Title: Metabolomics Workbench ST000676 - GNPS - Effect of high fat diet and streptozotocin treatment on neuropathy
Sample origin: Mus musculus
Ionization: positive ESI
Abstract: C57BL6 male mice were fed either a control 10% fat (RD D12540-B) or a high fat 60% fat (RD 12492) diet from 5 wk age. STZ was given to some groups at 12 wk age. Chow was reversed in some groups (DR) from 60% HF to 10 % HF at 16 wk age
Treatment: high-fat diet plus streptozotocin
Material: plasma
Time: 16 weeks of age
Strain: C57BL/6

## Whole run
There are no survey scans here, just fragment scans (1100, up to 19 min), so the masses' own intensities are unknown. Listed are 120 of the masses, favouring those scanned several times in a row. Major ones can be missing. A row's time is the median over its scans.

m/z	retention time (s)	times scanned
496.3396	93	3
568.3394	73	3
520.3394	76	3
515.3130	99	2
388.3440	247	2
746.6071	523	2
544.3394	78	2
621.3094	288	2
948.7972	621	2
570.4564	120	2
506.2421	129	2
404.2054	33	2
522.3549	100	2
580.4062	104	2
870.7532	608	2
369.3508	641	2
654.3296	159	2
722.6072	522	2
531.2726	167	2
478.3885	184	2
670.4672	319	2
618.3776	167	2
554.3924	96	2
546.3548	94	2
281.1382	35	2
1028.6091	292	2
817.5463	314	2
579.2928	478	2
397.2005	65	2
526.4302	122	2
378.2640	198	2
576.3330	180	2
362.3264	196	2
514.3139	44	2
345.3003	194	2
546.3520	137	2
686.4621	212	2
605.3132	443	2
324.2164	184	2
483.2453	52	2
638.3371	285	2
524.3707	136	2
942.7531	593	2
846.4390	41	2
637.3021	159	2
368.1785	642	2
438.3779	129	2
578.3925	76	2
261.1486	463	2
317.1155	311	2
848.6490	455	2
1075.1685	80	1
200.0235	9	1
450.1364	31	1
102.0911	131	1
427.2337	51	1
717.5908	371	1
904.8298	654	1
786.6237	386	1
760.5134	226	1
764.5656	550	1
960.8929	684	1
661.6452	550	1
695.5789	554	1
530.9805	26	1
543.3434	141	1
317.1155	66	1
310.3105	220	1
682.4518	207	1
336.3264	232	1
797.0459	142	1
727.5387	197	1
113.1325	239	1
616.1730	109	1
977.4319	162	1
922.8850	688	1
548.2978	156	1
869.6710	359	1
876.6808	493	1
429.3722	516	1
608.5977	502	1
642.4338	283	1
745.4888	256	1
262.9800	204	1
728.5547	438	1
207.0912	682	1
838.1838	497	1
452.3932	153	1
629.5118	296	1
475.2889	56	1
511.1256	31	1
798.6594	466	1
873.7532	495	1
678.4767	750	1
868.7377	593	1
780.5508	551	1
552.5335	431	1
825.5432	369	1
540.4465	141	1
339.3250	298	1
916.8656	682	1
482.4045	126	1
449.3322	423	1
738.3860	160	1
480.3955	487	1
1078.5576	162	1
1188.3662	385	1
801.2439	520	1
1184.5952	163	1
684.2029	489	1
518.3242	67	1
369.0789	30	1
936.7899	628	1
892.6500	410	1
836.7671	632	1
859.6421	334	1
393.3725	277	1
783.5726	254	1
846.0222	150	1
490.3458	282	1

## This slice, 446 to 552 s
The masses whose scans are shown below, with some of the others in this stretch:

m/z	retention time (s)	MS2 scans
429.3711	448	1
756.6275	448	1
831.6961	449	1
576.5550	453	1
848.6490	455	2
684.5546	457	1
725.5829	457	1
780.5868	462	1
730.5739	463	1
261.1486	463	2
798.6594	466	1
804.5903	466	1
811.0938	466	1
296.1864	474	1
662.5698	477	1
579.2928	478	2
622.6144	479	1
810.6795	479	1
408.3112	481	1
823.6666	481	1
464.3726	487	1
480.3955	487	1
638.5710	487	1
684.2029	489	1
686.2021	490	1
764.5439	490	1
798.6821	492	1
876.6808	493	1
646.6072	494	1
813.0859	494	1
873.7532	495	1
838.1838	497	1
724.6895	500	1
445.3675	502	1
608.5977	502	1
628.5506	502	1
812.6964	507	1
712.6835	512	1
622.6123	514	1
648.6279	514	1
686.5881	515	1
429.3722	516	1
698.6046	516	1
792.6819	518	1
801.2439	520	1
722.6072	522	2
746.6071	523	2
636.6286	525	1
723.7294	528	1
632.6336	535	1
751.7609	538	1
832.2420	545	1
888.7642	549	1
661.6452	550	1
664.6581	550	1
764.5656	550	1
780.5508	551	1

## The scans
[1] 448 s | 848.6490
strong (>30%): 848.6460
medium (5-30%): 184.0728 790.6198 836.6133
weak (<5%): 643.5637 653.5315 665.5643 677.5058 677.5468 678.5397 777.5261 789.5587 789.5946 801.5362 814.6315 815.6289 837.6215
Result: Level 3: PC O-42:6 | C50H90NO7P | [M+H]+. Sum composition; the individual chains are not resolved.
Annotated peaks: 184.0728 C5H15NO4P+; 677.5468 C38H78O7P+ loss of C12H13N; 790.6198 C48H87O6P+•; 848.6460 C50H91NO7P+ (precursor)

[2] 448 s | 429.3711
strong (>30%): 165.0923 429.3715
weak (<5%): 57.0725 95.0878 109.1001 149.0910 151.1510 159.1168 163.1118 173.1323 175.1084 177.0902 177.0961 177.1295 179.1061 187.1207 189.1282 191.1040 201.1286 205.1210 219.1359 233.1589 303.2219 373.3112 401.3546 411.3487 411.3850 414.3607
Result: Ion formula probably C29H49O2+. The call may need more than this one scan.

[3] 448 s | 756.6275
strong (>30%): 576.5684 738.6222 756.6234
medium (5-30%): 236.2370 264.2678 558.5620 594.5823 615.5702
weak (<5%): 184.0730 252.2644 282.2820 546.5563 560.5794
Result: Precursor loses C6H12O6 to 576.5684. Candidate ion formulas, none certain: C51H82NO3+, score 0.35. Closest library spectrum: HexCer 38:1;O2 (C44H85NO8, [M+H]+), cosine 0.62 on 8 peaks; too weak to name it.

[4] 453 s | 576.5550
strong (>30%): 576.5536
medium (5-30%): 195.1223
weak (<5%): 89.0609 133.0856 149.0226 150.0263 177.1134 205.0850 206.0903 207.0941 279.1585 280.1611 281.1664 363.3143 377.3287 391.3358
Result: Ion formula probably C34H74NO5+. Confidence 0.58.
Annotated peaks: 195.1223 C8H19O5+; 576.5536 C34H74NO5+ (precursor)
Structure candidates for C34H70O5 [M+NH4]+, most likely first: CCCCCCCCCCCCCCCCCCCCCCCCCCOCCOCCOCCOCCO (in silico) 0.16; other 0.84

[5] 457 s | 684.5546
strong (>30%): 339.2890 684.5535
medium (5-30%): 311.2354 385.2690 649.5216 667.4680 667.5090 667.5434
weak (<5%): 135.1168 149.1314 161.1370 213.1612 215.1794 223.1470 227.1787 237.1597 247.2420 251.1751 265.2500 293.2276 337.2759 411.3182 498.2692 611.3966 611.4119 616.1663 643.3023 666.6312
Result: Ion C43H74NO5+, likely [M+NH4]+ of C43H70O5; structure open. Confidence 0.99. Likely class: Glycerolipids.
Annotated peaks: 293.2276 C22H29+; 311.2354 C22H31O+; 339.2890 C21H39O3+; 649.5216 C43H69O4+ loss of H2O + NH3; 684.5535 C43H74NO5+ (precursor)

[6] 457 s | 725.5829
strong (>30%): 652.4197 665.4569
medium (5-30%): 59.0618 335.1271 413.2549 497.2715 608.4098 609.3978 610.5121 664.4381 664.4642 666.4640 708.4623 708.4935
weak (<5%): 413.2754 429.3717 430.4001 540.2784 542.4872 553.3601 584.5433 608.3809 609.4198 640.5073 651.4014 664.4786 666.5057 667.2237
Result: Ion formula probably C45H77N2O5+. Another ion of the same compound would help confirm this.

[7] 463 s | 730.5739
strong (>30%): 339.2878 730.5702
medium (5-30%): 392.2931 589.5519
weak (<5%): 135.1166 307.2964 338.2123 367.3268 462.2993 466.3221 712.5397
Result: Tentatively the lipid PE O-36:2 (C41H80NO7P, [M+H]+). Confidence 0.55.
Annotated peaks: 339.2878 C21H39O3+; 462.2993 C23H45NO6P+; 589.5519 C39H73O3+ loss of C2H8NO4P; 730.5702 C41H81NO7P+ (precursor)

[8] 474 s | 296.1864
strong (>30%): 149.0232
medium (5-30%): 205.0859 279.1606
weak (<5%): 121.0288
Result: Likely Dibutyl phthalate, CCCCOC(=O)c1ccccc1C(=O)OCCCC or a close isomer (C16H22O4, [M+NH4]+). Confidence 0.90. Likely class: Benzene and substituted derivatives.
Annotated peaks: 149.0232 C8H5O3+; 279.1606 C16H23O4+ loss of NH3
Structure candidates for C16H22O4 [M+NH4]+, most likely first: Dibutyl phthalate, CCCCOC(=O)c1ccccc1C(=O)OCCCC 0.45; Diisobutyl phthalate, CC(C)COC(=O)c1ccccc1C(=O)OCC(C)C 0.03; other 0.52

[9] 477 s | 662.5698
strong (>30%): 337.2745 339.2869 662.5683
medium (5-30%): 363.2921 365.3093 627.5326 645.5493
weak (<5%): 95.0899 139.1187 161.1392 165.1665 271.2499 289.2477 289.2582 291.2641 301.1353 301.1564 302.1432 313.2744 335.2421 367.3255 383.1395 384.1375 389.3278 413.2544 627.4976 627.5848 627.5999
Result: The ion is C41H76NO5+. Confidence 0.99. Likely class: Glycerolipids.
Annotated peaks: 313.2744 C19H37O3+; 337.2745 C21H37O3+; 339.2869 C21H39O3+; 363.2921 C26H37N+•; 627.5326 C41H71O4+ loss of H2O + NH3; 662.5683 C41H76NO5+ (precursor)

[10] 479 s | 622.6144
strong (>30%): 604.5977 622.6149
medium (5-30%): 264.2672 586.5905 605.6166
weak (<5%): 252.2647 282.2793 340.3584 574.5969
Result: Ion C40H80NO3+, likely [M+H]+ of C40H79NO3; structure open. Confidence 1.00. Likely class: Sphingolipids.
Annotated peaks: 264.2672 C18H34N+; 282.2793 C18H36NO+; 586.5905 C40H76NO+ loss of 2 H2O; 604.5977 C40H78NO2+ loss of H2O; 622.6149 C40H80NO3+ (precursor)

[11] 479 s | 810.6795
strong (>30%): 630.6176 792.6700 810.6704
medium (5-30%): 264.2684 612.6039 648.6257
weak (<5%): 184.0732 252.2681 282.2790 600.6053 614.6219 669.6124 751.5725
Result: Level 3: C48H91NO8 | [M+H]+ | HexCer 18:1;O2/24:1 or isomer. Belongs to hexosylceramide.
Annotated peaks: 252.2681 C17H34N+; 264.2684 C18H34N+; 282.2790 C18H36NO+; 600.6053 C41H78NO+; 614.6219 C42H80NO+ loss of C6H12O7; 630.6176 C42H80NO2+ loss of C6H12O6; 792.6700 C48H90NO7+ loss of H2O

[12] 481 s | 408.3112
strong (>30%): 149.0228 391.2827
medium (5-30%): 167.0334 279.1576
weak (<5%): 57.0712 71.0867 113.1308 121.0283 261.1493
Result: Ion C24H42NO4+, likely [M+NH4]+ of C24H38O4; structure open. Confidence 0.96. Likely class: Benzene and substituted derivatives.
Annotated peaks: 149.0228 C8H5O3+; 167.0334 C8H7O4+; 279.1576 C16H23O4+ loss of C8H19N; 391.2827 C24H39O4+ loss of NH3
Structure candidates for C24H38O4 [M+NH4]+, most likely first: Bis(2-ethylhexyl) terephthalate, CCCCC(CC)COC(=O)c1ccc(C(=O)OCC(CC)CCCC)cc1 0.43; bis(2-ethylhexyl) benzene-1,3-dicarboxylate, CCCCC(CC)COC(=O)c1cccc(C(=O)OCC(CC)CCCC)c1 0.05; other 0.52

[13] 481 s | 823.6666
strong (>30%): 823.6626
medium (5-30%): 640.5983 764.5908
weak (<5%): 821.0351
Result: Ion C46H93N2NaO6P+, likely [M+Na]+ of C46H93N2O6P; structure open. Confidence 0.99. Likely class: Sphingolipids.
Annotated peaks: 764.5908 C43H84NNaO6P+ loss of C3H9N; 823.6626 C46H93N2NaO6P+ (precursor)

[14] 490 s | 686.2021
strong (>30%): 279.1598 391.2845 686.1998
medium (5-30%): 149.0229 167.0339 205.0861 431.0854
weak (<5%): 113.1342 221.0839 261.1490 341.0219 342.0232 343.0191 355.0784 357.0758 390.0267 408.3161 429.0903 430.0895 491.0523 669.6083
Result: Candidate ion formulas, none certain: C26H41NO18P+, score 0.08.

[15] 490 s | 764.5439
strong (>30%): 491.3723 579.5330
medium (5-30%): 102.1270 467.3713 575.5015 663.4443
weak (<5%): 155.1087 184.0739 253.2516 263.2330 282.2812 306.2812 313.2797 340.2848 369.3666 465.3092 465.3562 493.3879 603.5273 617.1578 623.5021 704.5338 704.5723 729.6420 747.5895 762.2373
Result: Level 3: PS 34:0 | C40H78NO10P | [M+H]+.
Annotated peaks: 102.1270 C6H16N+; 467.3713 C28H51O5+; 575.5015 C37H67O4+; 579.5330 C37H71O4+ loss of C3H8NO6P

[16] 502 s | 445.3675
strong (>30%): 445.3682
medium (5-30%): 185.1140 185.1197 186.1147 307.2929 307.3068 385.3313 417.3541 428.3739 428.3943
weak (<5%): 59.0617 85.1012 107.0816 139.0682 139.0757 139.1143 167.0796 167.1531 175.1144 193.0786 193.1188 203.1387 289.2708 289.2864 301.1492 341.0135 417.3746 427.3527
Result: Ion formula probably C29H49O3+. The call may need more than this one scan.

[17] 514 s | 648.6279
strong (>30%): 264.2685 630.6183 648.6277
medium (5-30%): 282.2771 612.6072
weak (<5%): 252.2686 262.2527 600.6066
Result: [M+H]+ of Cer 18:1;O2/24:1, C42H81NO3 (rule-based lipid annotation).
Annotated peaks: 264.2685 C18H34N+; 282.2771 C18H36NO+; 612.6072 C42H78NO+ loss of 2 H2O; 630.6183 C42H80NO2+ loss of H2O; 648.6277 C42H82NO3+ (precursor)

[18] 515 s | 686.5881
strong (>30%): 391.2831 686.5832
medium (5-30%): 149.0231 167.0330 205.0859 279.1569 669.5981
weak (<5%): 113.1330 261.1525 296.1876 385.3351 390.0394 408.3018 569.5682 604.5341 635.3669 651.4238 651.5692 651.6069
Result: Comes out with scan 17, and together they fit one molecule, C42H81NO3, as [M+H]+ there and [M+K]+ here. So this ion is probably C42H81KNO3+.

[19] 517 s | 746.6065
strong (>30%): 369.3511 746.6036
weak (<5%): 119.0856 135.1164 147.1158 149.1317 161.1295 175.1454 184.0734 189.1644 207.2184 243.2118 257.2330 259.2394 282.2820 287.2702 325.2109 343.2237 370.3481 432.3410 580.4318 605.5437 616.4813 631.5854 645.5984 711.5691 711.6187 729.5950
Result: Likely the lipid CE 22:6;O2 (C49H76O4, [M+NH4]+). Confidence 0.79.
Annotated peaks: 369.3511 C27H45+; 711.5691 C49H75O3+ loss of H2O + NH3; 746.6036 C49H80NO4+ (precursor)

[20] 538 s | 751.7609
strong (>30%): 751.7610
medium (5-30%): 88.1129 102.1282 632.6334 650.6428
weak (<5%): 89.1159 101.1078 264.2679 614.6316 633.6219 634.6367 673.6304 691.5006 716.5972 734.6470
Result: By mass alone: 102.1282 C6H16N+, 88.1129 C5H14N+. Candidate ion formulas, none certain: C48H99N2O3+, score 0.21.

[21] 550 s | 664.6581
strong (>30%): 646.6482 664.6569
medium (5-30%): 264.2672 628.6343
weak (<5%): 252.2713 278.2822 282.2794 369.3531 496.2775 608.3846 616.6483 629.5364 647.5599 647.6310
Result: Ion C43H86NO3+, likely [M+H]+ of C43H85NO3; structure open. Confidence 0.96. Likely class: Sphingolipids.
Annotated peaks: 264.2672 C18H34N+; 628.6343 C43H82NO+ loss of 2 H2O; 646.6482 C43H84NO2+ loss of H2O; 664.6569 C43H86NO3+ (precursor)

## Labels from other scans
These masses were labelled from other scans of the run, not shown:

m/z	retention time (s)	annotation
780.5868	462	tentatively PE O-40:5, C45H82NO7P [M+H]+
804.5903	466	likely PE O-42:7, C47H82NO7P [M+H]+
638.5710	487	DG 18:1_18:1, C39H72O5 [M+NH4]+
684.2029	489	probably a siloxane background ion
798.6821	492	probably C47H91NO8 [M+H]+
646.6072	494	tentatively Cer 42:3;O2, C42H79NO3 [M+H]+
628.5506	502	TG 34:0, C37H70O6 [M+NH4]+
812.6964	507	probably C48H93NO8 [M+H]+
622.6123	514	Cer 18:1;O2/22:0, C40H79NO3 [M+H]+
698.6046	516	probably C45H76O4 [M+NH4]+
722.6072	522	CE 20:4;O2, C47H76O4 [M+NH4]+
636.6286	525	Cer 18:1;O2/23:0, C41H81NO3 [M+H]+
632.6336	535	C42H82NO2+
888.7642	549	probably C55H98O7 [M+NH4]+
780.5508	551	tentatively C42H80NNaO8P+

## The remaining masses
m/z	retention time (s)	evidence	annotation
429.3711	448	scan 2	tentatively C29H49O2+
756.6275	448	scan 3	unlabelled
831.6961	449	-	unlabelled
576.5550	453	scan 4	tentatively C34H74NO5+
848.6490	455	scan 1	PC O-42:6, C50H90NO7P [M+H]+
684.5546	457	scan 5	probably C43H70O5 [M+NH4]+
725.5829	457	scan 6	tentatively C45H77N2O5+
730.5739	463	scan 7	tentatively PE O-36:2, C41H80NO7P [M+H]+
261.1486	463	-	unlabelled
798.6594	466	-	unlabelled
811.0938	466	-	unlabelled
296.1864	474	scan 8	likely Dibutyl phthalate or an isomer, C16H22O4 [M+NH4]+, usually a lab contaminant
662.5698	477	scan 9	C41H76NO5+
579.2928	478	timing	probably [2M+Na]+ of the molecule that gives 296.1864 (likely Dibutyl phthalate or an isomer), usually a lab contaminant
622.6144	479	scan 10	probably C40H79NO3 [M+H]+
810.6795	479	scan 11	tentatively HexCer 18:1;O2/24:1 or an isomer, C48H91NO8 [M+H]+
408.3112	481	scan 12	probably C24H38O4 [M+NH4]+
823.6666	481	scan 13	probably C46H93N2O6P [M+Na]+
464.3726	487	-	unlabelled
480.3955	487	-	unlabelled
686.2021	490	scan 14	unlabelled
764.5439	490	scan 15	PS 34:0, C40H78NO10P [M+H]+
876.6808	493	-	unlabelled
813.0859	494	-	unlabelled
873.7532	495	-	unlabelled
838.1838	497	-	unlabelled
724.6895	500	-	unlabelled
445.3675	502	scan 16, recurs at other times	tentatively C29H49O3+ (perhaps background, or a peak's tail)
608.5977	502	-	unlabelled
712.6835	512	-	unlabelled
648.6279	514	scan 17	Cer 18:1;O2/24:1, C42H81NO3 [M+H]+
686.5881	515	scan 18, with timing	probably [M+K]+ of the molecule that gives 648.6279 (Cer 18:1;O2/24:1)
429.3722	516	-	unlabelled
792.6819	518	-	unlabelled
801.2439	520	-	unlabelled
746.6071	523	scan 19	likely CE 22:6;O2, C49H76O4 [M+NH4]+
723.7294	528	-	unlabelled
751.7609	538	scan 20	unlabelled
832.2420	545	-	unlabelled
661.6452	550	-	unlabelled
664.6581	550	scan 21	probably C43H85NO3 [M+H]+
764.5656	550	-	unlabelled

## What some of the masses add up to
- At 474 s, 2 masses probably come from one molecule, likely Dibutyl phthalate or an isomer (C16H22O4), usually a lab contaminant: 296.1864 [M+NH4]+ and 579.2928 [2M+Na]+.
- At 514 s, 2 masses probably come from one molecule, Cer 18:1;O2/24:1 (C42H81NO3): 648.6279 [M+H]+ and 686.5881 [M+K]+.